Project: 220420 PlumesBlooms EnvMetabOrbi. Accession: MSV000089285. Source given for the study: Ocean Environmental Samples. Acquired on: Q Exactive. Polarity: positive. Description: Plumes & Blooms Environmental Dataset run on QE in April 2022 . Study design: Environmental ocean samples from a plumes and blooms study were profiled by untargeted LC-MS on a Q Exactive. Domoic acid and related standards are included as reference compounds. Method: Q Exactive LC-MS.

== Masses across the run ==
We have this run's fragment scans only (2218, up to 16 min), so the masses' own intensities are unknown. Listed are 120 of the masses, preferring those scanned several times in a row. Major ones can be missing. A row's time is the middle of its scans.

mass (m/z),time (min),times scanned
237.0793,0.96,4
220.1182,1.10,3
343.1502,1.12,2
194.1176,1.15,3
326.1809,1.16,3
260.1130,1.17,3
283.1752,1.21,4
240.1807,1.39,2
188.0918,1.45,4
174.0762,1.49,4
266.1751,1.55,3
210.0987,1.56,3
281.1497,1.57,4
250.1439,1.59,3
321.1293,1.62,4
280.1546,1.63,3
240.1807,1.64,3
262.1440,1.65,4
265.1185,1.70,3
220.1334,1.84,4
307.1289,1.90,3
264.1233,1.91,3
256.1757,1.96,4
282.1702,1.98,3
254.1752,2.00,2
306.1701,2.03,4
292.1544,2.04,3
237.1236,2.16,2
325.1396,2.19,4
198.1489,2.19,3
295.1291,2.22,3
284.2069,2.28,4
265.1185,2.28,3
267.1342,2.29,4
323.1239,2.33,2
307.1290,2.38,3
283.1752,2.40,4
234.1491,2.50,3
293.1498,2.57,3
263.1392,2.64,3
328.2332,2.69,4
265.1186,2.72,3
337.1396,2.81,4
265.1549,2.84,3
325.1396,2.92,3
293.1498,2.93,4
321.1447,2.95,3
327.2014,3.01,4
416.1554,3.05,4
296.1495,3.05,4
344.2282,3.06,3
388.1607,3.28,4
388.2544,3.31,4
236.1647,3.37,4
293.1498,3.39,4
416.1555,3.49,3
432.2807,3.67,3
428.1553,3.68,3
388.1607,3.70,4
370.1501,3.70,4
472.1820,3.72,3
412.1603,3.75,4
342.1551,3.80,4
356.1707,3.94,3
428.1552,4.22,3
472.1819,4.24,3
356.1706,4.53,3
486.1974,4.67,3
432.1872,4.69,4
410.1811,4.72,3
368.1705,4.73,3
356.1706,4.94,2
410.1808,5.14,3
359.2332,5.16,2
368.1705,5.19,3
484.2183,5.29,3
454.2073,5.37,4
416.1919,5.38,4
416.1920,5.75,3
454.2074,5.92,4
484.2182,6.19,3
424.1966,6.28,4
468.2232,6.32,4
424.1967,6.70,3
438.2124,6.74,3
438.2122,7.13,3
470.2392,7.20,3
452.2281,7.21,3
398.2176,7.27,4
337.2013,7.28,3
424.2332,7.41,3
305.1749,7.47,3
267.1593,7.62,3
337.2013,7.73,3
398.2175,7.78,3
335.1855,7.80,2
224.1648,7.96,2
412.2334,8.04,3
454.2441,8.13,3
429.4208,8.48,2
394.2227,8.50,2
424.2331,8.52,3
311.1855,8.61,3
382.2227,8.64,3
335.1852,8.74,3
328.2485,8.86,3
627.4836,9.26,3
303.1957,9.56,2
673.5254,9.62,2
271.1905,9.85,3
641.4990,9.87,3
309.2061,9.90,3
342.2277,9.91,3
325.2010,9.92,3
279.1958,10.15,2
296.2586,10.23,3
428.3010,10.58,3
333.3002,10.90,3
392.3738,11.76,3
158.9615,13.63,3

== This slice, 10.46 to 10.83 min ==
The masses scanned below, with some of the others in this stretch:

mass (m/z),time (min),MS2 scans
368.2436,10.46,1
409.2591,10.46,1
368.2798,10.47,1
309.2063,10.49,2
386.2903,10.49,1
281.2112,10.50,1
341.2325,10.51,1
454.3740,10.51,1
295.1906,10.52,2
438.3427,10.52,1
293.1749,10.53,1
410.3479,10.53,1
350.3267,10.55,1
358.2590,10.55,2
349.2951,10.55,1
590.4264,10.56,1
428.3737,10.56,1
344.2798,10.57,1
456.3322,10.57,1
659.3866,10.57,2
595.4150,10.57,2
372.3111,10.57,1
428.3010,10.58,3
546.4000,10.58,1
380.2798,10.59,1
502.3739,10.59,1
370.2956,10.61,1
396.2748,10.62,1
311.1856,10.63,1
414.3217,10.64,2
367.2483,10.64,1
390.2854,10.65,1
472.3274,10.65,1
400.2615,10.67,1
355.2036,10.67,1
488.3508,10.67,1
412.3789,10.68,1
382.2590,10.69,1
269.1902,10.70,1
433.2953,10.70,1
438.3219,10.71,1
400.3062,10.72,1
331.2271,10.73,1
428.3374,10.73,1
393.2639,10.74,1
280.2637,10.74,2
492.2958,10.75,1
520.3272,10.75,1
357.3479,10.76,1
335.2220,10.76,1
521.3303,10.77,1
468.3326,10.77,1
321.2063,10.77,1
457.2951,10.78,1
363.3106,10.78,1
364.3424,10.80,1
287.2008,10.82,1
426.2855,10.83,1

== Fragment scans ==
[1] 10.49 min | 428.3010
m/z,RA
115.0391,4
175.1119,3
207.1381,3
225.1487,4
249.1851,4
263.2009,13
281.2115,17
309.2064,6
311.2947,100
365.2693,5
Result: Tentative composition C23H42NO6+. Estimated probability 0.83.

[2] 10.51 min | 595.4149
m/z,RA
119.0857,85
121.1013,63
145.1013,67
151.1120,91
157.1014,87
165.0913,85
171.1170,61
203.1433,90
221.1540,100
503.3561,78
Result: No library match. Ranked ion formulas (unconfirmed): C41H55O3+ 0.83. The first would be C41H54O3 as [M+H]+. If C41H55O3+: assigned product ions: 221.1540 C14H21O2+, 203.1433 C14H19O+, 157.1014 C12H13+, 151.1120 C10H15O+.

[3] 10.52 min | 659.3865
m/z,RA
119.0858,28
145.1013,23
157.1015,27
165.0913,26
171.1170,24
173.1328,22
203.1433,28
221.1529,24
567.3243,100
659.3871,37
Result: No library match. Ranked ion formulas (unconfirmed): C31H55N4O11+ 0.26. Fragments with one fitting formula: 171.1170 C13H15+, 165.0913 C10H13O2+, 157.1015 C12H13+, 145.1013 C11H13+, 119.0858 C9H11+.

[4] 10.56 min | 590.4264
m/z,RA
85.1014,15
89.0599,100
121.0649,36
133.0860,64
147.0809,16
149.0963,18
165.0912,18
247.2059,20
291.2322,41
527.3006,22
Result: Peaks explained: 291.2322 C19H31O2+, 121.0649 C8H9O+. Tentatively CCCCCCCCCc1ccc(OCCOCCOCCOCCOCCOCCOCCOCCO)cc1 or a related isomer (C31H56O9, [M+NH4]+). Estimated probability 0.52. Likely class: Phenol ethers.
Ranked candidates for C31H56O9 [M+NH4]+: CCCCCCCCCc1ccc(OCCOCCOCCOCCOCCOCCOCCOCCO)cc1 (0.30); CCCCCCC(C)(C)c1ccc(OCCOCCOCCOCCOCCOCCOCCOCCO)cc1 (0.20); none of these (0.50)

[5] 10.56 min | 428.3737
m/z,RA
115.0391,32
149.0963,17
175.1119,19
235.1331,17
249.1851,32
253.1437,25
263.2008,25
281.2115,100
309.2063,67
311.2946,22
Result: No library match. No confident formula. Fragments with one fitting formula: 149.0963 C10H13O+, 115.0391 C5H7O3+.

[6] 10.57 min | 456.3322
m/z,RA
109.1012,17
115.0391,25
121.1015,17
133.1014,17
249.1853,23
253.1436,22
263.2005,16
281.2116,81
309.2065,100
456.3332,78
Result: Tentative composition C25H46NO6+. Estimated probability 0.78.
Ranked candidates for C25H42O6 [M+NH4]+: Herboxidiene, COC(C(C)O)C(C)C1OC1(C)CC(C)C=CC=C(C)C1OC(CC(=O)O)CCC1C (0.13); none of these (0.87)

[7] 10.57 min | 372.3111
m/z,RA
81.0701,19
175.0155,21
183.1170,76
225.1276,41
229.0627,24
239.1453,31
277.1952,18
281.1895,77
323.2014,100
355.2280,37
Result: Tentative composition C21H42NO4+. Some main peaks are unassigned, so the spectrum may be mixed.

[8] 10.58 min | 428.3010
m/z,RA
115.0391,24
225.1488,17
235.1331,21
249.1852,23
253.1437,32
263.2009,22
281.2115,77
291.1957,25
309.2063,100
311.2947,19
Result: Ion C23H42NO6+, likely [M+NH4]+ of C23H38O6; structure open. Estimated probability 0.87.

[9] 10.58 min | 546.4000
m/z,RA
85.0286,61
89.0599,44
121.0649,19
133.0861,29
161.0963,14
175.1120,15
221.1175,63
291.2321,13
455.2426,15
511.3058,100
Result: Ion formula C29H56NO8+; adduct and structure open. This scan alone may not settle the call. Estimated probability 0.95.

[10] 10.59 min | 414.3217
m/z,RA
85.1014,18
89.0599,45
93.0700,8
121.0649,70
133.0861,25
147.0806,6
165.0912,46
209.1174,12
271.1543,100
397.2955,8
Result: Peaks explained: 271.1543 C14H23O5+, 209.1174 C12H17O3+, 165.0912 C10H13O2+, 121.0649 C8H9O+, 93.0700 C7H9+, 85.1014 C6H13+. Ion C23H44NO5+, likely [M+NH4]+ of C23H40O5; structure open. Estimated probability 1.00.

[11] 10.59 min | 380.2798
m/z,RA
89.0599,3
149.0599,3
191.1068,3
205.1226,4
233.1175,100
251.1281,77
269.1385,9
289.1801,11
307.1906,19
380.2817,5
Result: Ion C22H38NO4+, likely [M+NH4]+ of C22H34O4; structure open. Some main peaks are unassigned, so the spectrum may be mixed.

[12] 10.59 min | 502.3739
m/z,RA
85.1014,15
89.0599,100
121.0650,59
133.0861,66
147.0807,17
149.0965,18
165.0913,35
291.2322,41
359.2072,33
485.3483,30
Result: Fragments: 485.3483 C27H49O7+, 359.2072 C18H31O7+, 165.0913 C10H13O2+, 121.0650 C8H9O+. Ion C27H52NO7+, likely [M+NH4]+ of C27H48O7; structure open. Estimated probability 0.99. Likely class: Benzene and substituted derivatives.
Ranked candidates for C27H48O7 [M+NH4]+: CCCCCCC(C)(C)c1ccc(OCCOCCOCCOCCOCCOCCO)cc1 (0.21); CCCCCCCCCc1ccc(OCCOCCOCCOCCOCCOCCO)cc1 (0.14); none of these (0.65)

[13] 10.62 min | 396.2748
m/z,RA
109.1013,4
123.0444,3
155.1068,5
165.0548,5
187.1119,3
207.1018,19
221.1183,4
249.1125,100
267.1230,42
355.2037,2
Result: Fragment formulas: 267.1230 C14H19O5+, 207.1018 C12H15O3+, 155.1068 C9H15O2+. Tentative composition C22H38NO5+. Some main peaks are unassigned, so the spectrum may be mixed.

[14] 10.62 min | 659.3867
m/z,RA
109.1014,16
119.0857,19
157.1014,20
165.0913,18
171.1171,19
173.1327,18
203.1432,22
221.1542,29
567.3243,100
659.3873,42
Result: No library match. Ranked ion formulas (unconfirmed): C31H55N4O11+ 0.21; C41H56O5P+ 0.19. Fragments with one fitting formula: 173.1327 C13H17+, 171.1171 C13H15+, 165.0913 C10H13O2+, 157.1014 C12H13+, 119.0857 C9H11+.

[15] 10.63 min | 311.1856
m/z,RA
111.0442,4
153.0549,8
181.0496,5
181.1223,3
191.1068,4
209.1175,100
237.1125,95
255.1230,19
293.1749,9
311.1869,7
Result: Tentative composition C17H27O5+. Estimated probability 0.83.

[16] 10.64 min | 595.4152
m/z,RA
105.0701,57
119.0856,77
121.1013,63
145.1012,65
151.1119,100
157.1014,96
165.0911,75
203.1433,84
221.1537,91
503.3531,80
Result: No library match. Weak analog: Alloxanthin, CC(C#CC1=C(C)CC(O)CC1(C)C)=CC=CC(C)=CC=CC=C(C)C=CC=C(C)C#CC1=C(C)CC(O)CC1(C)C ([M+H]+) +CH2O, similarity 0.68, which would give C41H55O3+. Ranked ion formulas (unconfirmed): C41H55O3+ 0.87. The first would be C41H54O3 as [M+H]+. Fragments with one fitting formula: 165.0911 C10H13O2+, 157.1014 C12H13+, 151.1119 C10H15O+, 145.1012 C11H13+, 119.0856 C9H11+.

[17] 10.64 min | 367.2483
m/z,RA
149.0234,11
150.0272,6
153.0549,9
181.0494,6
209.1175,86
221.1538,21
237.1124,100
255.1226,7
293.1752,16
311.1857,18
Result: Assigned ions: 311.1857 C17H27O5+, 237.1124 C13H17O4+, 221.1538 C14H21O2+, 209.1175 C12H17O3+. Ion C21H35O5+, likely [M+H]+ of C21H34O5; structure open. Estimated probability 0.82.

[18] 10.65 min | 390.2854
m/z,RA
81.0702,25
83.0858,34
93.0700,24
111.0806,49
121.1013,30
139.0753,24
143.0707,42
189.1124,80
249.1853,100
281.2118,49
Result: Fragment formulas: 281.2118 C17H29O3+, 189.1124 C9H17O4+, 143.0707 C7H11O3+, 121.1013 C9H13+, 111.0806 C7H11O+, 83.0858 C6H11+. Ion C20H40NO6+, likely [M+NH4]+ of C20H36O6; structure open. Estimated probability 0.83.

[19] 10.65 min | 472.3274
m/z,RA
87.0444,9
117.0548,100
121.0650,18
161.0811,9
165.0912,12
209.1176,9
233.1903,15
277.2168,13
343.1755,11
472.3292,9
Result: Ion C25H46NO7+, likely [M+NH4]+ of C25H42O7; structure open. Estimated probability 0.94. Likely class: Benzene and substituted derivatives.
Ranked candidates for C25H42O7 [M+NH4]+: COC(=O)COCCOCCOCCOCCOc1ccc(C(C)(C)CC(C)(C)C)cc1 (in silico) (0.21); CCCCCCCCc1ccc(OCCOCCOCCOCCOCC(=O)OC)cc1 (0.04); none of these (0.75)

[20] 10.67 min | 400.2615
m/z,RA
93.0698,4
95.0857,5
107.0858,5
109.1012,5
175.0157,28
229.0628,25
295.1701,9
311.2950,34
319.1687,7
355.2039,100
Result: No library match. Ranked ion formulas (unconfirmed): C21H39NO4P+ 0.52. If C21H39NO4P+: fragments: 355.2039 C19H32O4P+, 175.0157 C6H8O4P+. Neutral losses: C2H7N to 355.2039.

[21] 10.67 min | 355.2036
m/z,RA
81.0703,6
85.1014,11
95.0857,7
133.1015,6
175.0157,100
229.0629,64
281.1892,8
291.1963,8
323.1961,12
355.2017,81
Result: Ion C19H32O4P+, likely [M+H]+ of C19H31O4P; structure open. Estimated probability 0.89. Likely class: Organic phosphoric acids and derivatives.

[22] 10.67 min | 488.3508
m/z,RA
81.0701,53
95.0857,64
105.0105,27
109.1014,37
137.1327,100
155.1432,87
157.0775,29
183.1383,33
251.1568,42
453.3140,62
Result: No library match. No confident formula. Neutral losses: H2O + NH3 to 453.3140. Fragments with one fitting formula: 155.1432 C10H19O+, 137.1327 C10H17+, 109.1014 C8H13+, 95.0857 C7H11+, 81.0701 C6H9+.

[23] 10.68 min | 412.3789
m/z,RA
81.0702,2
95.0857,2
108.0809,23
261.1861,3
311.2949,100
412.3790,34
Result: Ion formula C25H50NO3+; adduct and structure open. Estimated probability 0.93.
Ranked candidates for C25H50NO3 [M]+: 2-(4-methylmorpholin-4-ium-4-yl)ethyl octadecanoate, CCCCCCCCCCCCCCCCCC(=O)OCC[N+]1(C)CCOCC1 (0.24); none of these (0.76)

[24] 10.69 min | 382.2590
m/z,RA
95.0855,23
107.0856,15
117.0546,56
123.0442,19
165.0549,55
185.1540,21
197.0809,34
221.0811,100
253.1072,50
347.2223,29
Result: Tentative composition C21H36NO5+. Estimated probability 0.53.

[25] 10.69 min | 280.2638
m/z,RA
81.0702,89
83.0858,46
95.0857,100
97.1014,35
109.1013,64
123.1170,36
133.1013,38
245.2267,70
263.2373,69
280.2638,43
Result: Assigned product ions: 95.0857 C7H11+, 81.0702 C6H9+. Ion formula C18H34NO+; adduct and structure open. Estimated probability 0.99. Likely class: Fatty Acyls.

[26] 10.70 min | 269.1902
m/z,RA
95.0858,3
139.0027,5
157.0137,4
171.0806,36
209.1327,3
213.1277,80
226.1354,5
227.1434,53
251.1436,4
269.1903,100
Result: Ion formula C19H25O+; adduct and structure open. Estimated probability 0.99.
Ranked candidates for C19H24O [M+H]+: CC1CCCC2(C)C1=CC(=O)c1cc(C(C)C)ccc12 (0.10); none of these (0.90)

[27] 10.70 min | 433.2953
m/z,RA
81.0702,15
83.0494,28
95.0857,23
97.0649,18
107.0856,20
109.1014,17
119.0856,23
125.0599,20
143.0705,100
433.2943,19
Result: Assigned product ions: 143.0705 C7H11O3+, 119.0856 C9H11+, 95.0857 C7H11+, 83.0494 C5H7O+. Ion formula C26H41O5+; adduct and structure open. Estimated probability 1.00.

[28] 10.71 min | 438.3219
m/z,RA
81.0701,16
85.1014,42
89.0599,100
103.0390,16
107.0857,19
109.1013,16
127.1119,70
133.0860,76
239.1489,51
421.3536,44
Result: Assigned ions: 127.1119 C8H15O+, 85.1014 C6H13+. Ion formula C25H44NO5+; adduct and structure open. Estimated probability 0.97.

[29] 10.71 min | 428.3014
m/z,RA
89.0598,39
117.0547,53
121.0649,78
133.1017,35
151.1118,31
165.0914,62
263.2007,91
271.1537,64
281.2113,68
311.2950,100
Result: Assigned product ions: 311.2950 C20H39O2+, 263.2007 C17H27O2+, 121.0649 C8H9O+. Tentative composition C23H42NO6+. Estimated probability 0.58.

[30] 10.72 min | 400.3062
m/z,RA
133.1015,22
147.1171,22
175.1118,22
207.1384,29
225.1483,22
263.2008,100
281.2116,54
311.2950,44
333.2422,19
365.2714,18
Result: Tentative composition C22H42NO5+. Estimated probability 0.83.

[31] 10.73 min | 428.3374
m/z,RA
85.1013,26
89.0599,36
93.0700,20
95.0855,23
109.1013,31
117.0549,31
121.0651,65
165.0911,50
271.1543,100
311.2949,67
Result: Tentative composition C24H46NO5+. Estimated probability 0.85.

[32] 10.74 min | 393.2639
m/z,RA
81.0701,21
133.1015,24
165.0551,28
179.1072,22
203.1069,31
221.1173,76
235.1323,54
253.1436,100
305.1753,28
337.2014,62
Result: Ion C23H37O5+, likely [M+H]+ of C23H36O5; structure open. Estimated probability 0.73.

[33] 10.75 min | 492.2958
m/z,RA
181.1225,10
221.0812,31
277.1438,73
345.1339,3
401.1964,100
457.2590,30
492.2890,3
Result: Ion C27H42NO7+, likely [M+NH4]+ of C27H38O7; structure open. Estimated probability 0.83.

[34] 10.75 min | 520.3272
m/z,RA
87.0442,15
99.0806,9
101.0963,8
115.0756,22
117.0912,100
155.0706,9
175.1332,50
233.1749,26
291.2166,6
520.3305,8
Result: Tentative composition C29H46NO7+. The call may need more than this one scan. Estimated probability 0.70.

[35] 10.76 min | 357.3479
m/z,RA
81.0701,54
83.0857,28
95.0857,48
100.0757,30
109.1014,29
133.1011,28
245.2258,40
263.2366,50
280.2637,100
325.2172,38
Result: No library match. Ranked ion formulas (unconfirmed): C21H45N2O2+ 0.26. Fragments with one fitting formula: 109.1014 C8H13+, 100.0757 C5H10NO+, 95.0857 C7H11+, 83.0857 C6H11+, 81.0701 C6H9+.

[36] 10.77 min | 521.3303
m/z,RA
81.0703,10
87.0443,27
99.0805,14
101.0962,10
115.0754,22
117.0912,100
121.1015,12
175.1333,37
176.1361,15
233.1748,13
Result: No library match. Ranked ion formulas (unconfirmed): C30H49O5S+ 0.11. Fragments with one fitting formula: 121.1015 C9H13+, 117.0912 C6H13O2+, 115.0754 C6H11O2+, 99.0805 C6H11O+, 87.0443 C4H7O2+.

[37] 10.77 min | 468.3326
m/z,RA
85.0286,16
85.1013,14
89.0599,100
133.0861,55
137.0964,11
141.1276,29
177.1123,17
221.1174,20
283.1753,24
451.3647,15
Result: Tentative composition C26H46NO6+. Estimated probability 0.67.

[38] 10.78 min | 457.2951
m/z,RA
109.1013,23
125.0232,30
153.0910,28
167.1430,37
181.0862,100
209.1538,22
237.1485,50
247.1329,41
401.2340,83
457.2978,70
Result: Ion formula C28H41O5+; adduct and structure open. Estimated probability 0.99.

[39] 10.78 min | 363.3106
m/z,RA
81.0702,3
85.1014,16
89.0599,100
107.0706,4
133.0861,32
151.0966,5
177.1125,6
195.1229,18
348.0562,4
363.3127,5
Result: Tentatively 3,6,9,12-Tetraoxatetracosan-1-ol, CCCCCCCCCCCCOCCOCCOCCOCCO or a related isomer (C20H42O5, [M+H]+). Estimated probability 0.58. Likely class: Organooxygen compounds.
Ranked candidates for C20H42O5 [M+H]+: 3,6,9,12-Tetraoxatetracosan-1-ol, CCCCCCCCCCCCOCCOCCOCCOCCO (0.30); 2-[2-[2-[2-(3-methylundecoxy)ethoxy]ethoxy]ethoxy]ethanol, CCCCCCCCC(C)CCOCCOCCOCCOCCO (0.03); none of these (0.67)

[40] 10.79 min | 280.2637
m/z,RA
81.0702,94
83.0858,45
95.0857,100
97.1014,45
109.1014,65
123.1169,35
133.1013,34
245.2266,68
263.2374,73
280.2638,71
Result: Peaks explained: 263.2374 C18H31O+, 95.0857 C7H11+, 81.0702 C6H9+. Probably FA 18:2 amide, C18H33NO, as [M+H]+. Estimated probability 0.79.

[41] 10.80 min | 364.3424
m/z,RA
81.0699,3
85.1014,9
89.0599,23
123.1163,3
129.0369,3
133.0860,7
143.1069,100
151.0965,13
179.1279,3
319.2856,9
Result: Ion C20H46NO4+, likely [M+NH4]+ of C20H42O4; structure open. Estimated probability 0.86. Likely class: Organooxygen compounds. This scan alone may not settle the call.
Ranked candidates for C20H42O4 [M+NH4]+: 2-[2-(2-tetradecoxyethoxy)ethoxy]ethanol, CCCCCCCCCCCCCCOCCOCCOCCO (0.42); none of these (0.58)

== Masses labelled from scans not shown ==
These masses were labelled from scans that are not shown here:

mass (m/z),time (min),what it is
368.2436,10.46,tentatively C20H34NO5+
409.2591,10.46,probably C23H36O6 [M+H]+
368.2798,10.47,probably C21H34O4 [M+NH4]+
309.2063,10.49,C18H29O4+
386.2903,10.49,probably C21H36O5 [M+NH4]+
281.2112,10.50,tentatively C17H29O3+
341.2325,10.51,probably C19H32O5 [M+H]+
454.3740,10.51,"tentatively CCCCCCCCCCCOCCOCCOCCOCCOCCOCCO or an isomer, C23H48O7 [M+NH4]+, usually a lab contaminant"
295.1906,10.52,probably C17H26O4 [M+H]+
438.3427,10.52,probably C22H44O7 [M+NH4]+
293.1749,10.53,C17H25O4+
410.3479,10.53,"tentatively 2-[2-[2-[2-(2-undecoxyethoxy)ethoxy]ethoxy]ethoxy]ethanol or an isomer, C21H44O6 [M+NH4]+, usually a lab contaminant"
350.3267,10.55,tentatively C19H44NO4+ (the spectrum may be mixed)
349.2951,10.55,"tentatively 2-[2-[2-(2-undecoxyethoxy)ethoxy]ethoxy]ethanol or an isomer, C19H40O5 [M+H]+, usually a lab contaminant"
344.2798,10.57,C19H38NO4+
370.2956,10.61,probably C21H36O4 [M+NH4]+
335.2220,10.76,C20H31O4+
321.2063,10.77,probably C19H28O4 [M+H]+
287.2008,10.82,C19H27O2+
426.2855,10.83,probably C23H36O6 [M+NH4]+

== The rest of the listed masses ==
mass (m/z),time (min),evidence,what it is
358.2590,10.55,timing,probably [M+NH4]+ of the molecule that gives 341.2325 (C19H32O5)
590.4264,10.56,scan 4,"tentatively CCCCCCCCCc1ccc(OCCOCCOCCOCCOCCOCCOCCOCCO)cc1 or an isomer, C31H56O9 [M+NH4]+, usually a lab contaminant"
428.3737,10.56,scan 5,unknown
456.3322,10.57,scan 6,tentatively C25H46NO6+
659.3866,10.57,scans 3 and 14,unknown
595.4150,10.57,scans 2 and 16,unknown
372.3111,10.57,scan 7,tentatively C21H42NO4+ (the spectrum may be mixed)
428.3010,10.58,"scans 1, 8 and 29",probably C23H38O6 [M+NH4]+
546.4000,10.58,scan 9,probably C29H56NO8+
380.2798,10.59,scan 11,probably C22H34O4 [M+NH4]+ (the spectrum may be mixed)
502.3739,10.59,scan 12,probably C27H48O7 [M+NH4]+
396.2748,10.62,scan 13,tentatively C22H38NO5+ (the spectrum may be mixed)
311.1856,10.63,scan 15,tentatively C17H27O5+
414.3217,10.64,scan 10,probably C23H40O5 [M+NH4]+
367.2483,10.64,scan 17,probably C21H34O5 [M+H]+
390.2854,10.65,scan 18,probably C20H36O6 [M+NH4]+
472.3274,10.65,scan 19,probably C25H42O7 [M+NH4]+
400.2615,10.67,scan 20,unknown
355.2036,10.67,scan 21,probably C19H31O4P [M+H]+
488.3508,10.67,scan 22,unknown
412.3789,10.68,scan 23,C25H50NO3+
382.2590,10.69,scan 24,tentatively C21H36NO5+
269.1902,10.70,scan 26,C19H25O+
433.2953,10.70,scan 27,C26H41O5+
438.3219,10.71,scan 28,C25H44NO5+
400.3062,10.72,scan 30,tentatively C22H42NO5+
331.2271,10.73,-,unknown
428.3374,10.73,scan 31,tentatively C24H46NO5+
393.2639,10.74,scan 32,probably C23H36O5 [M+H]+
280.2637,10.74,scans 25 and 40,"likely FA 18:2 amide, C18H33NO [M+H]+"
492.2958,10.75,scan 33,probably C27H38O7 [M+NH4]+
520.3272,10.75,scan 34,tentatively C29H46NO7+
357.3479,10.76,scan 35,unknown
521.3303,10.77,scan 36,unknown
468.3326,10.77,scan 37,tentatively C26H46NO6+
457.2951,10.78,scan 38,C28H41O5+
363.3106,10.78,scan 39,"tentatively 3,6,9,12-Tetraoxatetracosan-1-ol or an isomer, C20H42O5 [M+H]+, usually a lab contaminant"
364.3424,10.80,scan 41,probably C20H42O4 [M+NH4]+

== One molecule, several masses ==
- At 10.51 min, 2 masses probably come from one molecule, C19H32O5: 341.2325 [M+H]+ and 358.2590 [M+NH4]+.